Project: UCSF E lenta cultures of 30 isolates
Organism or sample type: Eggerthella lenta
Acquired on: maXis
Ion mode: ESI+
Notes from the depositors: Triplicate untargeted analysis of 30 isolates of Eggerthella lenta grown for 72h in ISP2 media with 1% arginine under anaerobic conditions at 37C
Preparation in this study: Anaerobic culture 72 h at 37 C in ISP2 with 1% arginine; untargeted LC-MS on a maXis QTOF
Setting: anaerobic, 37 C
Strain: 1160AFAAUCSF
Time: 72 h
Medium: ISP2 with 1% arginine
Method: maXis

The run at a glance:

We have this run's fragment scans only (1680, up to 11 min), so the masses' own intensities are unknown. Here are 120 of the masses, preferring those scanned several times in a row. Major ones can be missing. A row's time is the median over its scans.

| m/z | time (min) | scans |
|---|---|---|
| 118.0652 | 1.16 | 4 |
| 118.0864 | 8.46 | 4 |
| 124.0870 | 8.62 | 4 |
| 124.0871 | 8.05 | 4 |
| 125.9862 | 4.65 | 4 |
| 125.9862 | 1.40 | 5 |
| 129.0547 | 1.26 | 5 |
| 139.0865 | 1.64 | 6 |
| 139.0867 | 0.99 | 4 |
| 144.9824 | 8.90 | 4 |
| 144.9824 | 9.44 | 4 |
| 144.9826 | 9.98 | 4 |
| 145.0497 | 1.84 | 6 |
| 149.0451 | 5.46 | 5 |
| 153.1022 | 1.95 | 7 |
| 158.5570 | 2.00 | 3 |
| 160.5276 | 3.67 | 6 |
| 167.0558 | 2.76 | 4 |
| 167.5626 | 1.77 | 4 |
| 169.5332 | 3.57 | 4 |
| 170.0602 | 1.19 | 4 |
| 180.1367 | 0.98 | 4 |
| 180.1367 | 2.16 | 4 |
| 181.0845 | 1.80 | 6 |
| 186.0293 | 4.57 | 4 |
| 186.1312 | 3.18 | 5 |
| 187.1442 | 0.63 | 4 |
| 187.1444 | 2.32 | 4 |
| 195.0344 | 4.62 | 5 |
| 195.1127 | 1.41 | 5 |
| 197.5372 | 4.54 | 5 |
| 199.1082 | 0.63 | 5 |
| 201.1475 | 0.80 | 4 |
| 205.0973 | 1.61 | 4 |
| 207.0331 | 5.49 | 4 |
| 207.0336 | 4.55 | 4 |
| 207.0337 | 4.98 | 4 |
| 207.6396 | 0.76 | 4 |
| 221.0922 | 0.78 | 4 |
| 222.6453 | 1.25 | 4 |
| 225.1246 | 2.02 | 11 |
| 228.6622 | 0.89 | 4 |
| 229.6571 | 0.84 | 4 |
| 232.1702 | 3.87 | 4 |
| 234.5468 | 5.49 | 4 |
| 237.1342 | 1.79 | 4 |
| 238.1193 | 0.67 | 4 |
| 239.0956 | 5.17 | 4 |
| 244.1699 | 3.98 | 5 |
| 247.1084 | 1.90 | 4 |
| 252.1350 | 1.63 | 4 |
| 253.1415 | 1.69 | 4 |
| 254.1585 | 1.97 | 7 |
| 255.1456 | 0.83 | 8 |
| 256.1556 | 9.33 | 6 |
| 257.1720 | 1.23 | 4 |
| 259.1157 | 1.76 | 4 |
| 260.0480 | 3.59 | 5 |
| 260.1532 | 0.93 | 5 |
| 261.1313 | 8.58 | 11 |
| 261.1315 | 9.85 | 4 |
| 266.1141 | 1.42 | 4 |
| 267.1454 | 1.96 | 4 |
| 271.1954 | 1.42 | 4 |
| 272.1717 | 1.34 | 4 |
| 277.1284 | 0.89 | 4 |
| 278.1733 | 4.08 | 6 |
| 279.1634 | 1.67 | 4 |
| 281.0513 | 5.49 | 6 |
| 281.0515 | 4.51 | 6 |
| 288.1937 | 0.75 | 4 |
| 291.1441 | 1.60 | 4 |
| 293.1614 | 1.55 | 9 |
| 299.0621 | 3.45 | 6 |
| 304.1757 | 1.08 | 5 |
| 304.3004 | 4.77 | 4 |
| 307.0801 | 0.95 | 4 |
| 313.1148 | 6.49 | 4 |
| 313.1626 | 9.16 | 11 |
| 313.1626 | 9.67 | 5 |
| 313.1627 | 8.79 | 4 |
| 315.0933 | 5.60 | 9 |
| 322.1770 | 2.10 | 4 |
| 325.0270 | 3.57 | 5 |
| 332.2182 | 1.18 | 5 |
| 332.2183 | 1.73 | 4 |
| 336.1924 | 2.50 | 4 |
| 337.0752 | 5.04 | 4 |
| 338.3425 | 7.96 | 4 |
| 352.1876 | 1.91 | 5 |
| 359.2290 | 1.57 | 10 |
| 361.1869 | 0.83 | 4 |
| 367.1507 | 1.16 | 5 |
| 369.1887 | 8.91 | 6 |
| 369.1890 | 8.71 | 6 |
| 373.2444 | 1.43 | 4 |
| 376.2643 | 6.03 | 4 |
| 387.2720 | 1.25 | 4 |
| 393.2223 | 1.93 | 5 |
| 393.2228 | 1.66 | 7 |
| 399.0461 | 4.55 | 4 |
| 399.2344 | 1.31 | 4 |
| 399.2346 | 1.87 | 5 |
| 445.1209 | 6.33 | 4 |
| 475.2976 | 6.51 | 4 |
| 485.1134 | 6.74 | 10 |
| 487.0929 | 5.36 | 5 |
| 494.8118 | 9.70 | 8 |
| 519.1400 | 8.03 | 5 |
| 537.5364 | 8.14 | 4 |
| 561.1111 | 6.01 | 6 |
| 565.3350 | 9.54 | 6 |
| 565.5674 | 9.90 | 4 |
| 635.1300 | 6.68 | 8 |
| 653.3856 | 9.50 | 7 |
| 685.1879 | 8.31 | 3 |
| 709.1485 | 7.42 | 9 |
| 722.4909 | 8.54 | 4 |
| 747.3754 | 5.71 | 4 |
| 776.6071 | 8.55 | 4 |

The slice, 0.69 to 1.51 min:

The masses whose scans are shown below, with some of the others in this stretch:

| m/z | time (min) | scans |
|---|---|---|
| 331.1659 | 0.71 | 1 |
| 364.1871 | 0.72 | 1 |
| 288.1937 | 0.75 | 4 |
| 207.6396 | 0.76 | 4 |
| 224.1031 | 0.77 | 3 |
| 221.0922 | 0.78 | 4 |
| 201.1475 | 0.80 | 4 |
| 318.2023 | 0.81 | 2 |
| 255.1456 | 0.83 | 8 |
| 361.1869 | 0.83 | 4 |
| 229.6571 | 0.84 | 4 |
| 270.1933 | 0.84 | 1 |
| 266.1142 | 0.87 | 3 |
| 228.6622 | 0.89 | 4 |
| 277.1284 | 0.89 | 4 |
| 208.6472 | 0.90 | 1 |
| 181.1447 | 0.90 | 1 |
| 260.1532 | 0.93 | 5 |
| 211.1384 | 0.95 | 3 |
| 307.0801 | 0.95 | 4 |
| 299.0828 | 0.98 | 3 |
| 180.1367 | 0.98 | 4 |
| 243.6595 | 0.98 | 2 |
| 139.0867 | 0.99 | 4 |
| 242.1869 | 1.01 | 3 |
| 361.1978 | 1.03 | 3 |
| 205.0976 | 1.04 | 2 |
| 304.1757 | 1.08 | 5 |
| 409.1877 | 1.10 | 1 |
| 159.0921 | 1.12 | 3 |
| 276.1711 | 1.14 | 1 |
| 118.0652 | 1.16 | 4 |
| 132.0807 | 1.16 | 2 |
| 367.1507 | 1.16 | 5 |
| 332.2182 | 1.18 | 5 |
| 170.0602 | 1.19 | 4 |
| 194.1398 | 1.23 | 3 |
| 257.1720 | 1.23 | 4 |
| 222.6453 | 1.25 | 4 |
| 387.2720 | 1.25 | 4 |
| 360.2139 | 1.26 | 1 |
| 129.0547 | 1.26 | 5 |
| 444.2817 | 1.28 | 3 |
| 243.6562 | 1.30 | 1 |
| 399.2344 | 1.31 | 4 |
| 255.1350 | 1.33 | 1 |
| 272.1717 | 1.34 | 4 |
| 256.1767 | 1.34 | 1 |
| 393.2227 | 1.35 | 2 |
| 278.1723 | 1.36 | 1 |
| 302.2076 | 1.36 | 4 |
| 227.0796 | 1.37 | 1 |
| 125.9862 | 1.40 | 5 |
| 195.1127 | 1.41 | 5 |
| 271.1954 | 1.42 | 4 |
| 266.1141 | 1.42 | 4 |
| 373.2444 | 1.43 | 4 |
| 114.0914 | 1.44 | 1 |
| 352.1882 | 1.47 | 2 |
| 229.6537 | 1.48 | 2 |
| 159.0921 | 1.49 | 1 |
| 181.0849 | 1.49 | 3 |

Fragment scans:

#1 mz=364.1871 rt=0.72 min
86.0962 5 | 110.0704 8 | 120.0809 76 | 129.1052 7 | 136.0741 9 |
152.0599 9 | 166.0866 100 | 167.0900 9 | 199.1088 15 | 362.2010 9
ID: C18H26N3O5+; most likely C18H25N3O5 as [M+H]+. No structure assigned.
Peaks: 199.1088 = C9H15N2O3+ | 166.0866 = C9H12NO2+ | 120.0809 = C8H10N+ | 86.0962 = C5H12N+

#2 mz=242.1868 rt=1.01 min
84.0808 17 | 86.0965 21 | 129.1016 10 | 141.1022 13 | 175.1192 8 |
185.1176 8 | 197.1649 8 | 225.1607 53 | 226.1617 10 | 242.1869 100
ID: C12H24N3O2+; most likely C12H23N3O2 as [M+H]+. No structure assigned.
Possible structures for C12H23N3O2 [M+H]+ (probability): 11% 3-(4-aminobutyl)-6-(2-methylpropyl)piperazine-2,5-dione, CC(C)CC1NC(=O)C(CCCCN)NC1=O | 3% 3-(4-aminobutyl)-6-[(2S)-butan-2-yl]piperazine-2,5-dione, CCC(C)C1NC(=O)C(CCCCN)NC1=O (in silico) | 86% none of these
Peaks: 242.1869 = C12H24N3O2+ (precursor) | 225.1607 = C12H21N2O2+ (loss of NH3) | 197.1649 = C11H21N2O+ (loss of CH3NO) | 141.1022 = C7H13N2O+ | 129.1016 = C6H13N2O+ | 86.0965 = C5H12N+ | 84.0808 = C5H10N+

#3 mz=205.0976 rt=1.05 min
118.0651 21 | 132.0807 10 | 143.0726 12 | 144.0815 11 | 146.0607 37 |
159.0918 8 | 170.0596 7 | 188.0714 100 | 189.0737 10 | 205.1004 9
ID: Neutral formula C11H12N2O2 ([M+H]+); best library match Tryptophan, SMILES NC(Cc1c[nH]c2ccccc12)C(=O)O.
Peaks: 188.0714 = C11H10NO2+ (loss of NH3) | 170.0596 = C11H8NO+ (loss of H2O + NH3) | 159.0918 = C10H11N2+ tryptophan immonium | 146.0607 = C9H8NO+ (loss of C2H5NO) | 144.0815 = C10H10N+ (loss of CH3NO2) | 143.0726 = C10H9N+• | 132.0807 = C9H10N+ from *Cc1c[nH]c2ccccc12 | 118.0651 = C8H8N+ from *c1c[nH]c2ccccc12

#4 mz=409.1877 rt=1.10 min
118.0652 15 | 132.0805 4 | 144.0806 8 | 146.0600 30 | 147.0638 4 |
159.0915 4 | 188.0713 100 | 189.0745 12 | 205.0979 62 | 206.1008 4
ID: Comes out with scan 3, and together they fit one molecule, C11H12N2O2, as [M+H]+ there and [2M+H]+ here. So this ion is probably C22H25N4O4+.
Peaks: 205.0979 = C11H13N2O2+ | 188.0713 = C11H10NO2+ | 159.0915 = C10H11N2+ | 146.0600 = C9H8NO+ | 144.0806 = C10H10N+ | 132.0805 = C9H10N+ | 118.0652 = C8H8N+

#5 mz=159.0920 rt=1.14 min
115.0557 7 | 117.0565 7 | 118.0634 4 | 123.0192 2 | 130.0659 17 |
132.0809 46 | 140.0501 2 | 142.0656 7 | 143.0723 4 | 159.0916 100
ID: C10H11N2+; most likely C10H10N2 as [M+H]+. No structure assigned. Likely class: Indoles and derivatives.
Possible structures for C10H10N2 [M+H]+ (probability): 39% 1,2,3,4-tetrahydropyrrolo[2,3-b]indole, c1ccc2c3c([nH]c2c1)NCC3 | 10% 3-(aziridin-2-yl)-1H-indole, c1ccc2c(C3CN3)c[nH]c2c1 | 6% 2-(1H-indol-3-yl)ethanimine, N=CCc1c[nH]c2ccccc12 | 45% none of these
Peaks: 159.0916 = C10H11N2+ (precursor) | 142.0656 = C10H8N+ (loss of NH3) | 132.0809 = C9H10N+ (loss of HCN) | 130.0659 = C9H8N+ (loss of CH3N) | 117.0565 = C8H7N+•

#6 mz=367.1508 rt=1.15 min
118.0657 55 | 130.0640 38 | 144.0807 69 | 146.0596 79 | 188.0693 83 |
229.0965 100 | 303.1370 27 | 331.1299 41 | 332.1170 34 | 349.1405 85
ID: Tentatively 1-beta-D-Glucopyranosyl-L-tryptophan, NC(Cc1cn(C2OC(CO)C(O)C(O)C2O)c2ccccc12)C(=O)O (C17H22N2O7, [M+H]+). Likely class: Nucleoside and nucleotide analogues.
Possible structures for C17H22N2O7 [M+H]+ (probability): 65% 1-beta-D-Glucopyranosyl-L-tryptophan, NC(Cc1cn(C2OC(CO)C(O)C(O)C2O)c2ccccc12)C(=O)O | 9% Tryptophan 2-C-mannoside, NC(Cc1c(C2OC(CO)C(O)C(O)C2O)[nH]c2ccccc12)C(=O)O | 26% none of these
Peaks: 349.1405 = C17H21N2O6+ (loss of H2O) | 331.1299 = C17H19N2O5+ (loss of 2 H2O) | 229.0965 = C13H13N2O2+ | 146.0596 = C9H8NO+ | 144.0807 = C10H10N+ | 118.0657 = C8H8N+

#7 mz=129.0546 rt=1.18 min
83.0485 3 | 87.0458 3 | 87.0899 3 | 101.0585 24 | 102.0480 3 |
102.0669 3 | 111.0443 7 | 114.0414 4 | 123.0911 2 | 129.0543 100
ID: Ion formula C6H9O3+; adduct and structure open. A better scan would help confirm this.

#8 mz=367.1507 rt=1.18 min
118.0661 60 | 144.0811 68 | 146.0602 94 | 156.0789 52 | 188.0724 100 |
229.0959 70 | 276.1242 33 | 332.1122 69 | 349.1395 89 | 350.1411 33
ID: Ion formula C17H23N2O7+; adduct and structure open.
Peaks: 349.1395 = C17H21N2O6+ (loss of H2O) | 332.1122 = C17H18NO6+ (loss of H2O + NH3) | 276.1242 = C15H18NO4+ (loss of C2H5NO3) | 229.0959 = C10H15NO5+• | 146.0602 = C9H8NO+ | 144.0811 = C10H10N+ | 118.0661 = C8H8N+

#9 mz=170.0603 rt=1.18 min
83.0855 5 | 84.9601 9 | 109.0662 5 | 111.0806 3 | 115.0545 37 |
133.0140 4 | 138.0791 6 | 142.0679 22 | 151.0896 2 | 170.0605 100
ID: Ion formula C11H8NO+; adduct and structure open.

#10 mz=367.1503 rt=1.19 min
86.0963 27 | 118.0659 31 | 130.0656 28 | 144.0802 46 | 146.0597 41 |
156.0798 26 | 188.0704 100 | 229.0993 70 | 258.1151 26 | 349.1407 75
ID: Tentatively 1-beta-D-Glucopyranosyl-L-tryptophan, NC(Cc1cn(C2OC(CO)C(O)C(O)C2O)c2ccccc12)C(=O)O (C17H22N2O7, [M+H]+).
Possible structures for C17H22N2O7 [M+H]+ (probability): 60% 1-beta-D-Glucopyranosyl-L-tryptophan, NC(Cc1cn(C2OC(CO)C(O)C(O)C2O)c2ccccc12)C(=O)O | 40% none of these
Peaks: 349.1407 = C17H21N2O6+ (loss of H2O) | 188.0704 = C11H10NO2+ | 146.0597 = C9H8NO+ | 144.0802 = C10H10N+ | 130.0656 = C9H8N+ | 118.0659 = C8H8N+ | 86.0963 = C5H12N+

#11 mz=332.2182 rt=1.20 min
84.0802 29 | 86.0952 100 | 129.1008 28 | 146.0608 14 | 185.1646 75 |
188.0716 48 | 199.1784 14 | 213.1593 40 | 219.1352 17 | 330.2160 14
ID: Ion formula probably C15H30N3O5+. A better scan would help confirm this.

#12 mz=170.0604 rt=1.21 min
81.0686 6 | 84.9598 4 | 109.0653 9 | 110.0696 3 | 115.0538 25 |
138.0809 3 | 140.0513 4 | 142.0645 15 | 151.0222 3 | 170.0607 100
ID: C11H8NO+; most likely C11H7NO as [M+H]+. No structure assigned.
Peaks: 170.0607 = C11H8NO+ (precursor) | 142.0645 = C10H8N+ (loss of CO) | 115.0538 = C9H7+ (loss of C2HNO)

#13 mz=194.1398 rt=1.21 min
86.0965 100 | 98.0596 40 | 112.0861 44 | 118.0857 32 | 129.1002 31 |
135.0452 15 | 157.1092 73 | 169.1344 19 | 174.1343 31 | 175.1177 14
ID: Ion formula probably C8H20NO4+. A better scan would help confirm this.
Peaks: 118.0857 = C5H12NO2+ (loss of C3H8O2) | 98.0596 = C5H8NO+ | 86.0965 = C5H12N+

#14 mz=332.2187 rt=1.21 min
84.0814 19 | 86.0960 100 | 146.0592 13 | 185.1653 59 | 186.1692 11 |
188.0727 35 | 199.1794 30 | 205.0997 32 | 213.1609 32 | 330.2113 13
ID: Ion formula probably C15H30N3O5+. A better scan would help confirm this.
Possible structures for C15H29N3O5 [M+H]+ (probability): 5% Leu-Val-Thr, CC(C)CC(N)C(=O)NC(C(=O)NC(C(=O)O)C(C)O)C(C)C | 4% Marimastat, CNC(=O)C(NC(=O)C(CC(C)C)C(O)C(=O)NO)C(C)(C)C | 3% Ile-Ser-Ile, CCC(C)C(N)C(=O)NC(CO)C(=O)NC(C(=O)O)C(C)CC | 3% Ile-Val-Thr, CCC(C)C(N)C(=O)NC(C(=O)NC(C(=O)O)C(C)O)C(C)C | 85% none of these
Peaks: 213.1609 = C11H21N2O2+ | 185.1653 = C10H21N2O+ | 86.0960 = C5H12N+ | 84.0814 = C5H10N+

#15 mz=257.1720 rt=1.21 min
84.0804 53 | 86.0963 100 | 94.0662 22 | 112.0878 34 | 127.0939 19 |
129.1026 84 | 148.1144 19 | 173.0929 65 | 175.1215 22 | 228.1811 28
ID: Small ions: 86.0963 C5H12N+, 84.0804 C5H10N+.

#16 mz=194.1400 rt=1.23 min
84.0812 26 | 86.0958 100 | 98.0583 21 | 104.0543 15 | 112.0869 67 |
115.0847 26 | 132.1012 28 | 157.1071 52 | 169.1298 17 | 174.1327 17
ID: Ion formula probably C8H20NO4+. A better scan would help confirm this.

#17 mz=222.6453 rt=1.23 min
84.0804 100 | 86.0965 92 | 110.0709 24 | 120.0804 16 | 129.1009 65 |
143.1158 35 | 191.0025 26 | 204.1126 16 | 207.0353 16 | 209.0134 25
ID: Unknown.

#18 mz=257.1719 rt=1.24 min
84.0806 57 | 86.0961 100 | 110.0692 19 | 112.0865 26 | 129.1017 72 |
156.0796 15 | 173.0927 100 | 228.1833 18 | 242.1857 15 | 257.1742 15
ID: Small ions: 112.0865 C5H10N3+, 86.0961 C5H12N+, 84.0806 C5H10N+.

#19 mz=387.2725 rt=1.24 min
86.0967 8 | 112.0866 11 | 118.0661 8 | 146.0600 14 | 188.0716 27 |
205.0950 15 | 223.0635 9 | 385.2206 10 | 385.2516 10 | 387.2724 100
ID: C17H35N6O4+; most likely C17H34N6O4 as [M+H]+. No structure assigned.
Peaks: 387.2724 = C17H35N6O4+ (precursor) | 205.0950 = C9H11N5O+• | 188.0716 = C11H10NO2+ | 146.0600 = C9H8NO+ | 118.0661 = C8H8N+ | 112.0866 = C5H10N3+ | 86.0967 = C5H12N+

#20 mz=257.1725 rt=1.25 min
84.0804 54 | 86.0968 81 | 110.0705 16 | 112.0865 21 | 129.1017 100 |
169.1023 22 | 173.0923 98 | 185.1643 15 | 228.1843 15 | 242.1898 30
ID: Small ions: 112.0865 C5H10N3+, 86.0968 C5H12N+, 84.0804 C5H10N+.

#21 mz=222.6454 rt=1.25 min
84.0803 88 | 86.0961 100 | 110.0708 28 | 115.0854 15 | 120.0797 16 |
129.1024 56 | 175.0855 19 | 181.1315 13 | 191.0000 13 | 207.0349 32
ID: Unassigned.

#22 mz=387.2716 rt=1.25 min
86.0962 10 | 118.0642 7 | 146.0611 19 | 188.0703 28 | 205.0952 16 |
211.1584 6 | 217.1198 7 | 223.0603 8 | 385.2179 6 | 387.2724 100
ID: C17H35N6O4+; most likely C17H34N6O4 as [M+H]+. No structure assigned.
Peaks: 387.2724 = C17H35N6O4+ (precursor) | 217.1198 = C9H17N2O4+ | 205.0952 = C9H11N5O+• | 188.0703 = C11H10NO2+ | 146.0611 = C9H8NO+ | 86.0962 = C5H12N+

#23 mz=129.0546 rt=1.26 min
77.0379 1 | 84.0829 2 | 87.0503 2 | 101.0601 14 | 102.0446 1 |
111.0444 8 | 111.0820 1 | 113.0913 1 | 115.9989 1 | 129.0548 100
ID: C6H9O3+; most likely C6H8O3 as [M+H]+. No structure assigned.
Possible structures for C6H8O3 [M+H]+ (probability): 6% 5-hydroxy-6-methyl-4H-pyran-3-one, CC1=C(O)CC(=O)CO1 | 5% 2-hydroxy-3-methyl-2H-pyran-5-one, CC1=CC(=O)COC1O | 5% hexa-2,3-dieneperoxoic acid, CCC=C=CC(=O)OO | 84% none of these
Peaks: 129.0548 = C6H9O3+ (precursor) | 111.0444 = C6H7O2+ (loss of H2O) | 101.0601 = C5H9O2+ (loss of CO)

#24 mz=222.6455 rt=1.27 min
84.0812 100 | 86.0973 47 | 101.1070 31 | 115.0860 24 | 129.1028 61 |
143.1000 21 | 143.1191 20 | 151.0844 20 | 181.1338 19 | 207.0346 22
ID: No annotation.

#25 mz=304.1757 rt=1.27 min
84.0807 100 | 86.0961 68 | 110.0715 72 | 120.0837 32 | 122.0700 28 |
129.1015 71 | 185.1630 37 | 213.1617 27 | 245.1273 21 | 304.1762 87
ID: Tentatively N=C(N)NCCCC1NC(=O)C(Cc2ccccc2)NC1=O or a related isomer (C15H21N5O2, [M+H]+). A better scan would help confirm this.
Peaks: 304.1762 = C15H22N5O2+ (precursor) | 110.0715 = C5H8N3+ | 86.0961 = C5H12N+ | 84.0807 = C5H10N+

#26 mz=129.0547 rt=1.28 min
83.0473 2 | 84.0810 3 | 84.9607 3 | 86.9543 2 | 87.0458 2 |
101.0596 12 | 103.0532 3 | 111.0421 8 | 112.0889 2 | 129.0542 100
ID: Neutral losses: CO to 101.0596.

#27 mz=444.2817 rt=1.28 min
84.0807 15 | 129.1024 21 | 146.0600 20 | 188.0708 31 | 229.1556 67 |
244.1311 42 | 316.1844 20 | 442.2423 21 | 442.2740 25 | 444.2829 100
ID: C20H38N5O6+; most likely C20H37N5O6 as [M+H]+. No structure assigned.
Peaks: 444.2829 = C20H38N5O6+ (precursor) | 229.1556 = C11H21N2O3+ | 188.0708 = C11H10NO2+ | 146.0600 = C9H8NO+ | 129.1024 = C6H13N2O+ | 84.0807 = C5H10N+

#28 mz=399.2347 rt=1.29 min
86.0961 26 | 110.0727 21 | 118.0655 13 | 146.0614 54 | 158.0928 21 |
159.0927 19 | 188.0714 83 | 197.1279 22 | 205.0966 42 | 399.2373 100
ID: Tentatively Pyroglutamylisoleucylarginine, CCC(C)C(NC(=O)C1CCC(=O)N1)C(=O)NC(CCCN=C(N)N)C(=O)O or a related isomer (C17H30N6O5, [M+H]+).
Peaks: 399.2373 = C17H31N6O5+ (precursor) | 205.0966 = C11H13N2O2+ | 197.1279 = C10H17N2O2+ | 188.0714 = C11H10NO2+ | 159.0927 = C10H11N2+ | 158.0928 = C6H12N3O2+ | 118.0655 = C8H8N+ | 86.0961 = C5H12N+

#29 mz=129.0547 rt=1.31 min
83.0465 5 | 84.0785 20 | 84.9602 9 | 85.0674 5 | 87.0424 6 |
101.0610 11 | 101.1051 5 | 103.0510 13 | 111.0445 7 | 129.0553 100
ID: Ion formula probably C6H9O3+.

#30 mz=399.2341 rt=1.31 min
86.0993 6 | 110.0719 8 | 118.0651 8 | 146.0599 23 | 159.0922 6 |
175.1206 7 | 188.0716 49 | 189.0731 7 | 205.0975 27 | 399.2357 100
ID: Tentatively Pyroglutamylisoleucylarginine, CCC(C)C(NC(=O)C1CCC(=O)N1)C(=O)NC(CCCN=C(N)N)C(=O)O or a related isomer (C17H30N6O5, [M+H]+).
Peaks: 399.2357 = C17H31N6O5+ (precursor) | 205.0975 = C11H13N2O2+ | 188.0716 = C11H10NO2+ | 159.0922 = C10H11N2+ | 146.0599 = C9H8NO+ | 118.0651 = C8H8N+ | 110.0719 = C5H8N3+

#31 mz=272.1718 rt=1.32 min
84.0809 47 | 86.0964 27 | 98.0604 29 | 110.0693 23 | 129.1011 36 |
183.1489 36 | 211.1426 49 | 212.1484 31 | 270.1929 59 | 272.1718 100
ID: Ion formula probably C11H22N5O3+. A better scan would help confirm this.

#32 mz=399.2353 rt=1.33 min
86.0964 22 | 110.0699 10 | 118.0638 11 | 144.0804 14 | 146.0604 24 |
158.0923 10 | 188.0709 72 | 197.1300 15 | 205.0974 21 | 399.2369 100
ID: Tentatively Pyroglutamylisoleucylarginine, CCC(C)C(NC(=O)C1CCC(=O)N1)C(=O)NC(CCCN=C(N)N)C(=O)O or a related isomer (C17H30N6O5, [M+H]+).
Peaks: 399.2369 = C17H31N6O5+ (precursor) | 205.0974 = C11H13N2O2+ | 197.1300 = C10H17N2O2+ | 188.0709 = C11H10NO2+ | 158.0923 = C6H12N3O2+ | 146.0604 = C9H8NO+ | 144.0804 = C10H10N+ | 86.0964 = C5H12N+

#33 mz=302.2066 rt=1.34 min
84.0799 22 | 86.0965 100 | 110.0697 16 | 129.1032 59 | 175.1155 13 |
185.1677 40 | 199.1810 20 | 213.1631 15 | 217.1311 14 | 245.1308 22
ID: C14H28N3O4+; most likely C14H27N3O4 as [M+H]+. No structure assigned. A better scan would help confirm this.
Possible structures for C14H27N3O4 [M+H]+ (probability): 12% Leu-Ile-Gly, CCC(C)C(NC(=O)C(N)CC(C)C)C(=O)NCC(=O)O | 5% Leu-Val-Ala, CC(C)CC(N)C(=O)NC(C(=O)NC(C)C(=O)O)C(C)C | 3% Ile-Gly-Ile, CCC(C)C(N)C(=O)NCC(=O)NC(C(=O)O)C(C)CC | 3% Val-Ile-Ala, CCC(C)C(NC(=O)C(N)C(C)C)C(=O)NC(C)C(=O)O | 77% none of these
Peaks: 199.1810 = C11H23N2O+ | 129.1032 = C6H13N2O+ | 86.0965 = C5H12N+ | 84.0799 = C5H10N+

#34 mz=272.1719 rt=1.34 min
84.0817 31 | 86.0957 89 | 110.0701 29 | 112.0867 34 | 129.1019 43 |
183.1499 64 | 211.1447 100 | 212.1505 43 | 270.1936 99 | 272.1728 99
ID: C11H22N5O3+; most likely C11H21N5O3 as [M+H]+. No structure assigned. A better scan would help confirm this.
Peaks: 272.1728 = C11H22N5O3+ (precursor) | 183.1499 = C10H19N2O+ (loss of CH3N3O2) | 129.1019 = C6H13N2O+ | 112.0867 = C5H10N3+ | 86.0957 = C5H12N+ | 84.0817 = C5H10N+

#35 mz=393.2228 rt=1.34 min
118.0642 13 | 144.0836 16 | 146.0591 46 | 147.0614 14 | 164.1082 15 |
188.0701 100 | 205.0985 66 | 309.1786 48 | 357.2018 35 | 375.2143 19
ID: Ion formula probably C17H33N2O8+. A better scan would help confirm this.
Peaks: 375.2143 = C17H31N2O7+ (loss of H2O) | 357.2018 = C17H29N2O6+ (loss of 2 H2O) | 205.0985 = C11H13N2O2+ | 188.0701 = C11H10NO2+ | 164.1082 = C10H14NO+

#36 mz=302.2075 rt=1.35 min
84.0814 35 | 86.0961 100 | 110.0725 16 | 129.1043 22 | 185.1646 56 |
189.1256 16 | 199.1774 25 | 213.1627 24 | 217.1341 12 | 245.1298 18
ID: C14H28N3O4+; most likely C14H27N3O4 as [M+H]+. No structure assigned. A better scan would help confirm this.
Possible structures for C14H27N3O4 [M+H]+ (probability): 11% Leu-Ile-Gly, CCC(C)C(NC(=O)C(N)CC(C)C)C(=O)NCC(=O)O | 6% Leu-Val-Ala, CC(C)CC(N)C(=O)NC(C(=O)NC(C)C(=O)O)C(C)C | 5% Ile-Gly-Ile, CCC(C)C(N)C(=O)NCC(=O)NC(C(=O)O)C(C)CC | 4% Ile-Ile-Gly, CCC(C)C(N)C(=O)NC(C(=O)NCC(=O)O)C(C)CC | 74% none of these
Peaks: 217.1341 = C13H17N2O+ | 189.1256 = C11H15N3+• | 185.1646 = C10H21N2O+ | 86.0961 = C5H12N+ | 84.0814 = C5H10N+

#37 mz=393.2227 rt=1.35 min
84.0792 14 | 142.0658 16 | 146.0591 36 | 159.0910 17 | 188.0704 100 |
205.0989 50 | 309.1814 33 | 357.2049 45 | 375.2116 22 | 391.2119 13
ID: Ion formula probably C17H33N2O8+. A better scan would help confirm this.
Peaks: 375.2116 = C17H31N2O7+ (loss of H2O) | 357.2049 = C17H29N2O6+ (loss of 2 H2O) | 309.1814 = C16H25N2O4+ | 188.0704 = C11H10NO2+ | 159.0910 = C10H11N2+ | 142.0658 = C10H8N+

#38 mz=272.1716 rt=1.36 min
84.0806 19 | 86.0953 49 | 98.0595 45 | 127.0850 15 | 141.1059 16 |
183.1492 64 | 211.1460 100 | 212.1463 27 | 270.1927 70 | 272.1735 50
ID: Small ions: 84.0806 C5H10N+.

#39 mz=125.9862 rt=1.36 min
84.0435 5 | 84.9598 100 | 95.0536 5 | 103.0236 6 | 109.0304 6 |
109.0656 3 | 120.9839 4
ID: Probably not a sample metabolite as such: calcium adduct ion, CaC3H4NO2+.

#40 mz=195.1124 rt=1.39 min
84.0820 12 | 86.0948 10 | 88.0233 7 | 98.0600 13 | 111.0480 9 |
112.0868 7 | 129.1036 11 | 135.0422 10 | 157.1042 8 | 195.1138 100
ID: Ion formula probably C10H15N2O2+. A better scan would help confirm this.

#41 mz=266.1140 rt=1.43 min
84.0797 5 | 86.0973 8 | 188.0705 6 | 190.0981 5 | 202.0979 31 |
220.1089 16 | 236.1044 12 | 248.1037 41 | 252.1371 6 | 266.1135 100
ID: C12H16N3O4+; most likely C12H15N3O4 as [M+H]+. No structure assigned.
Peaks: 266.1135 = C12H16N3O4+ (precursor) | 248.1037 = C12H14N3O3+ (loss of H2O) | 236.1044 = C11H14N3O3+ (loss of CH2O) | 220.1089 = C11H14N3O2+ (loss of CH2O2) | 202.0979 = C11H12N3O+ (loss of CH2O2 + H2O) | 190.0981 = C10H12N3O+ (loss of C2H4O3) | 188.0705 = C11H10NO2+ (loss of CH6N2O2) | 86.0973 = C5H12N+

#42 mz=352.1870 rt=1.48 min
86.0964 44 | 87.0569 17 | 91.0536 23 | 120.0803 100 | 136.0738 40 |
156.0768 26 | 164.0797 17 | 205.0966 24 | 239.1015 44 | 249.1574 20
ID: Ion formula probably C17H26N3O5+. A better scan would help confirm this.
Possible structures for C17H25N3O5 [M+H]+ (probability): 13% Tyr-Leu-Gly, CC(C)CC(NC(=O)C(N)Cc1ccc(O)cc1)C(=O)NCC(=O)O | 6% Tyr-Ile-Gly, CCC(C)C(NC(=O)C(N)Cc1ccc(O)cc1)C(=O)NCC(=O)O | 4% Leu-Tyr-Gly, CC(C)CC(N)C(=O)NC(Cc1ccc(O)cc1)C(=O)NCC(=O)O | 77% none of these
Peaks: 205.0966 = C11H13N2O2+ | 156.0768 = C6H10N3O2+ | 120.0803 = C8H10N+ | 91.0536 = C7H7+ | 86.0964 = C5H12N+

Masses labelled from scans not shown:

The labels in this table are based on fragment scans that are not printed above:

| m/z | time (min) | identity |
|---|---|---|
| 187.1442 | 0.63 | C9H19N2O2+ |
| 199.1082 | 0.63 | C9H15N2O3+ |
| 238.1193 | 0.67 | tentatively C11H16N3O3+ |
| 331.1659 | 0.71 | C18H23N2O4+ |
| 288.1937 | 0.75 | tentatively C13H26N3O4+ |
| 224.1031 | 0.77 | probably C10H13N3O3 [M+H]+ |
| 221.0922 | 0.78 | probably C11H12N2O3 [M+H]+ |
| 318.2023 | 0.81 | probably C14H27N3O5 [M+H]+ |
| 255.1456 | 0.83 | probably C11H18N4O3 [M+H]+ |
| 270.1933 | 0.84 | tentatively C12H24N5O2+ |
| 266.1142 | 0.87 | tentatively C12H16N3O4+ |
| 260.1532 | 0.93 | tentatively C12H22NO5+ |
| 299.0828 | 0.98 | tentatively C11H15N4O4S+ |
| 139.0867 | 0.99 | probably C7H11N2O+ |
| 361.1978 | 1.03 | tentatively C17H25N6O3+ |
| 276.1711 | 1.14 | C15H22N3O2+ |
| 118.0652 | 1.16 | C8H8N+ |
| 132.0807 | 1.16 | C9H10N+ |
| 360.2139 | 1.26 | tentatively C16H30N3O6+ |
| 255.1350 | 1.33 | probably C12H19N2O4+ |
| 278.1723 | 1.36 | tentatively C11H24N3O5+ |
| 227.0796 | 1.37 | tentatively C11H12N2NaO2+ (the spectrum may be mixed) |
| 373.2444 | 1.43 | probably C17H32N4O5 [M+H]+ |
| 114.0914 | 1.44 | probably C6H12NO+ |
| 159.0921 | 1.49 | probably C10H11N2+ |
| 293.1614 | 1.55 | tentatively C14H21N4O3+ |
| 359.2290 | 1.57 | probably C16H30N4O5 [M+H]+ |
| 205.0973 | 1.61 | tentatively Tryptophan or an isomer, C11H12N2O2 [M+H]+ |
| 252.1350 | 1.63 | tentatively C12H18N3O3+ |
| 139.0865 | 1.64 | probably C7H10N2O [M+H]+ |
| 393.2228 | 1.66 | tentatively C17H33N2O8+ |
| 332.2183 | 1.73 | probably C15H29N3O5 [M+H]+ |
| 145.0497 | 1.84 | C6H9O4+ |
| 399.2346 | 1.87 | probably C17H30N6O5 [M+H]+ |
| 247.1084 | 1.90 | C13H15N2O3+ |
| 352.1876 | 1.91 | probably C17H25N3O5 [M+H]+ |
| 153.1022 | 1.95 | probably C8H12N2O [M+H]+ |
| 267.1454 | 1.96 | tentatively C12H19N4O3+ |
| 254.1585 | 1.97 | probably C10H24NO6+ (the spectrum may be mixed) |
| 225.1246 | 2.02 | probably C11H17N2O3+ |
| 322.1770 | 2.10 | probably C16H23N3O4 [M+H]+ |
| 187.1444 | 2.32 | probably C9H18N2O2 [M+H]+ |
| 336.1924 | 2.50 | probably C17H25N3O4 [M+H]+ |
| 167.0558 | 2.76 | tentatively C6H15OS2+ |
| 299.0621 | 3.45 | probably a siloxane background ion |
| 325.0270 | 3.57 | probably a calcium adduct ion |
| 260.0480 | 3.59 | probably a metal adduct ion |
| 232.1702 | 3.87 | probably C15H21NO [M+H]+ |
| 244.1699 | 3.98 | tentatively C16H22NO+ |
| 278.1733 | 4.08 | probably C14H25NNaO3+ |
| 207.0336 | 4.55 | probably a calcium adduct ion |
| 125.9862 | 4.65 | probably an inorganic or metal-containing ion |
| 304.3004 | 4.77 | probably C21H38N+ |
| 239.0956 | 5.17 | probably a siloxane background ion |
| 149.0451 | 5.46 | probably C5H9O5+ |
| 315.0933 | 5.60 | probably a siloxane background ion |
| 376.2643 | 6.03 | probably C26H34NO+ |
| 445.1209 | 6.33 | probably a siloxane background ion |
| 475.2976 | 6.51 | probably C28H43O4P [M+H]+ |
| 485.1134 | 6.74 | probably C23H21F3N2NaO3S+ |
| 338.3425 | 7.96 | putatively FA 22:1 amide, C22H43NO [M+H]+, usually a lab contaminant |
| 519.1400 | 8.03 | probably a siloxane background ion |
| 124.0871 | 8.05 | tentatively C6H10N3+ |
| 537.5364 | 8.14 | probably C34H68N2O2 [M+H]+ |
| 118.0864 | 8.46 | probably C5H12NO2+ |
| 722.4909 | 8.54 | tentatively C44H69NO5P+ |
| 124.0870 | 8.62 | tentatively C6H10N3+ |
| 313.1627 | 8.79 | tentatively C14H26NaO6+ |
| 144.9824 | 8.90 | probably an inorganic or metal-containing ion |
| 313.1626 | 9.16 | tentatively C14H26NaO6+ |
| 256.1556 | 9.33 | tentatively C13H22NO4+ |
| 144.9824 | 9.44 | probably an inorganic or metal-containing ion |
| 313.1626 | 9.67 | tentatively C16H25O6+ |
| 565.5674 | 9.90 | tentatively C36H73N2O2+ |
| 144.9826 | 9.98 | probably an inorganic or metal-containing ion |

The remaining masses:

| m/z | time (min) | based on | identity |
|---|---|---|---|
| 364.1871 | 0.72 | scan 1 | probably C18H25N3O5 [M+H]+ |
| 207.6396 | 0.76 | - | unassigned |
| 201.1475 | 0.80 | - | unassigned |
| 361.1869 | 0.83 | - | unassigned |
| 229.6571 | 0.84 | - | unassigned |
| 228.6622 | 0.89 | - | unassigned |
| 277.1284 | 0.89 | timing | probably [M+Na]+ of the molecule that gives 255.1456 (C11H18N4O3) |
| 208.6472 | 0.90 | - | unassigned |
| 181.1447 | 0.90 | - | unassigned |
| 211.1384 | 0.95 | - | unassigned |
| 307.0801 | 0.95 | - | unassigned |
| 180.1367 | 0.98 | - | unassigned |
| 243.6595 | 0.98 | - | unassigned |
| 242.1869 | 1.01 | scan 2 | probably C12H23N3O2 [M+H]+ |
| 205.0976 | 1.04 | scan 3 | putatively Tryptophan, C11H12N2O2 [M+H]+ |
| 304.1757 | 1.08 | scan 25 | tentatively N=C(N)NCCCC1NC(=O)C(Cc2ccccc2)NC1=O or an isomer, C15H21N5O2 [M+H]+ |
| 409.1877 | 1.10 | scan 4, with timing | probably [2M+H]+ of the molecule that gives 205.0976 (putatively Tryptophan) |
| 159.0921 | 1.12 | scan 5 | probably C10H10N2 [M+H]+ |
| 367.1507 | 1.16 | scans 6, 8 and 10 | tentatively 1-beta-D-Glucopyranosyl-L-tryptophan, C17H22N2O7 [M+H]+ |
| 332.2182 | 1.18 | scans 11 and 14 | tentatively C15H30N3O5+ |
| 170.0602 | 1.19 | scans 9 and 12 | probably C11H7NO [M+H]+ |
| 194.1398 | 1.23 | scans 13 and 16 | tentatively C8H20NO4+ |
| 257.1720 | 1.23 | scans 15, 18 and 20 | unassigned |
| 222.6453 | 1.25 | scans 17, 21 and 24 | unassigned |
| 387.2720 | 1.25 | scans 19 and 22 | probably C17H34N6O4 [M+H]+ |
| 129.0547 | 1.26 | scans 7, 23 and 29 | probably C6H8O3 [M+H]+ |
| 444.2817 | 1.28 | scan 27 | probably C20H37N5O6 [M+H]+ |
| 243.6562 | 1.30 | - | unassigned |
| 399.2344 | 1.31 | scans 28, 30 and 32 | tentatively Pyroglutamylisoleucylarginine or an isomer, C17H30N6O5 [M+H]+ |
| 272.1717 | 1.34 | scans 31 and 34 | probably C11H21N5O3 [M+H]+ |
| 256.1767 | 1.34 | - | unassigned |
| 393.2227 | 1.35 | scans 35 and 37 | tentatively C17H33N2O8+ |
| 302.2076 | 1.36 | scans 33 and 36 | probably C14H27N3O4 [M+H]+ |
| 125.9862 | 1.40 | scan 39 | probably a calcium adduct ion |
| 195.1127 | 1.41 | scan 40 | tentatively C10H15N2O2+ |
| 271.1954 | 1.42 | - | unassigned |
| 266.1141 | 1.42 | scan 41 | probably C12H15N3O4 [M+H]+ |
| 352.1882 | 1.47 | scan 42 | tentatively C17H26N3O5+ |
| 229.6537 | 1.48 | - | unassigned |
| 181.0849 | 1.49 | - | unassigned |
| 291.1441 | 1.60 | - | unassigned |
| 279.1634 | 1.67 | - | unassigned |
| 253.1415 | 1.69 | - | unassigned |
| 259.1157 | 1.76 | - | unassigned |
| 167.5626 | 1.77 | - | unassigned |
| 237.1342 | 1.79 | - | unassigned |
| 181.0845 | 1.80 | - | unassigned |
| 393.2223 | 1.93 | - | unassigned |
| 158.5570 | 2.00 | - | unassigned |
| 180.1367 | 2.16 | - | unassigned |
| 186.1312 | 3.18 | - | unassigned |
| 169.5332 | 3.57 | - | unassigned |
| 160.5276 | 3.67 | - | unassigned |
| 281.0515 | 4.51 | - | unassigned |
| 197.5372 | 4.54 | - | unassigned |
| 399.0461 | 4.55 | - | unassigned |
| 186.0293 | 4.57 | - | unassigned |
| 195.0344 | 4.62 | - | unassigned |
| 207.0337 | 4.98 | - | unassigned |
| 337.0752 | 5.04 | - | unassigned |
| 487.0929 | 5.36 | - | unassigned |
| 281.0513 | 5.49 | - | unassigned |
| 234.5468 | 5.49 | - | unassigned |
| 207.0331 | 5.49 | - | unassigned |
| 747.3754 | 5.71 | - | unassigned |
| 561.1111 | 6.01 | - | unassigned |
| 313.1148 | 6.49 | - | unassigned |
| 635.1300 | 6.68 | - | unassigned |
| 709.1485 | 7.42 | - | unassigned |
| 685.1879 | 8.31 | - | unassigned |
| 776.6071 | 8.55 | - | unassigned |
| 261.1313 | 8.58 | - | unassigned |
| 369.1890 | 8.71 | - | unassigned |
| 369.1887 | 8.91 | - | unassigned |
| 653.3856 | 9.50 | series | likely an ethoxylated polymer, one of a series with steps of C2H4O |
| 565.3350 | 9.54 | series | likely an ethoxylated polymer, one of a series with steps of C2H4O |
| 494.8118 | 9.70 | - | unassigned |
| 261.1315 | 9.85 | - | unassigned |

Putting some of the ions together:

- At 0.83 min, 2 masses probably come from one molecule, C11H18N4O3: 255.1456 [M+H]+ and 277.1284 [M+Na]+.
- At 1.04 min, 2 masses probably come from one molecule, putatively Tryptophan (C11H12N2O2): 205.0976 [M+H]+ and 409.1877 [2M+H]+.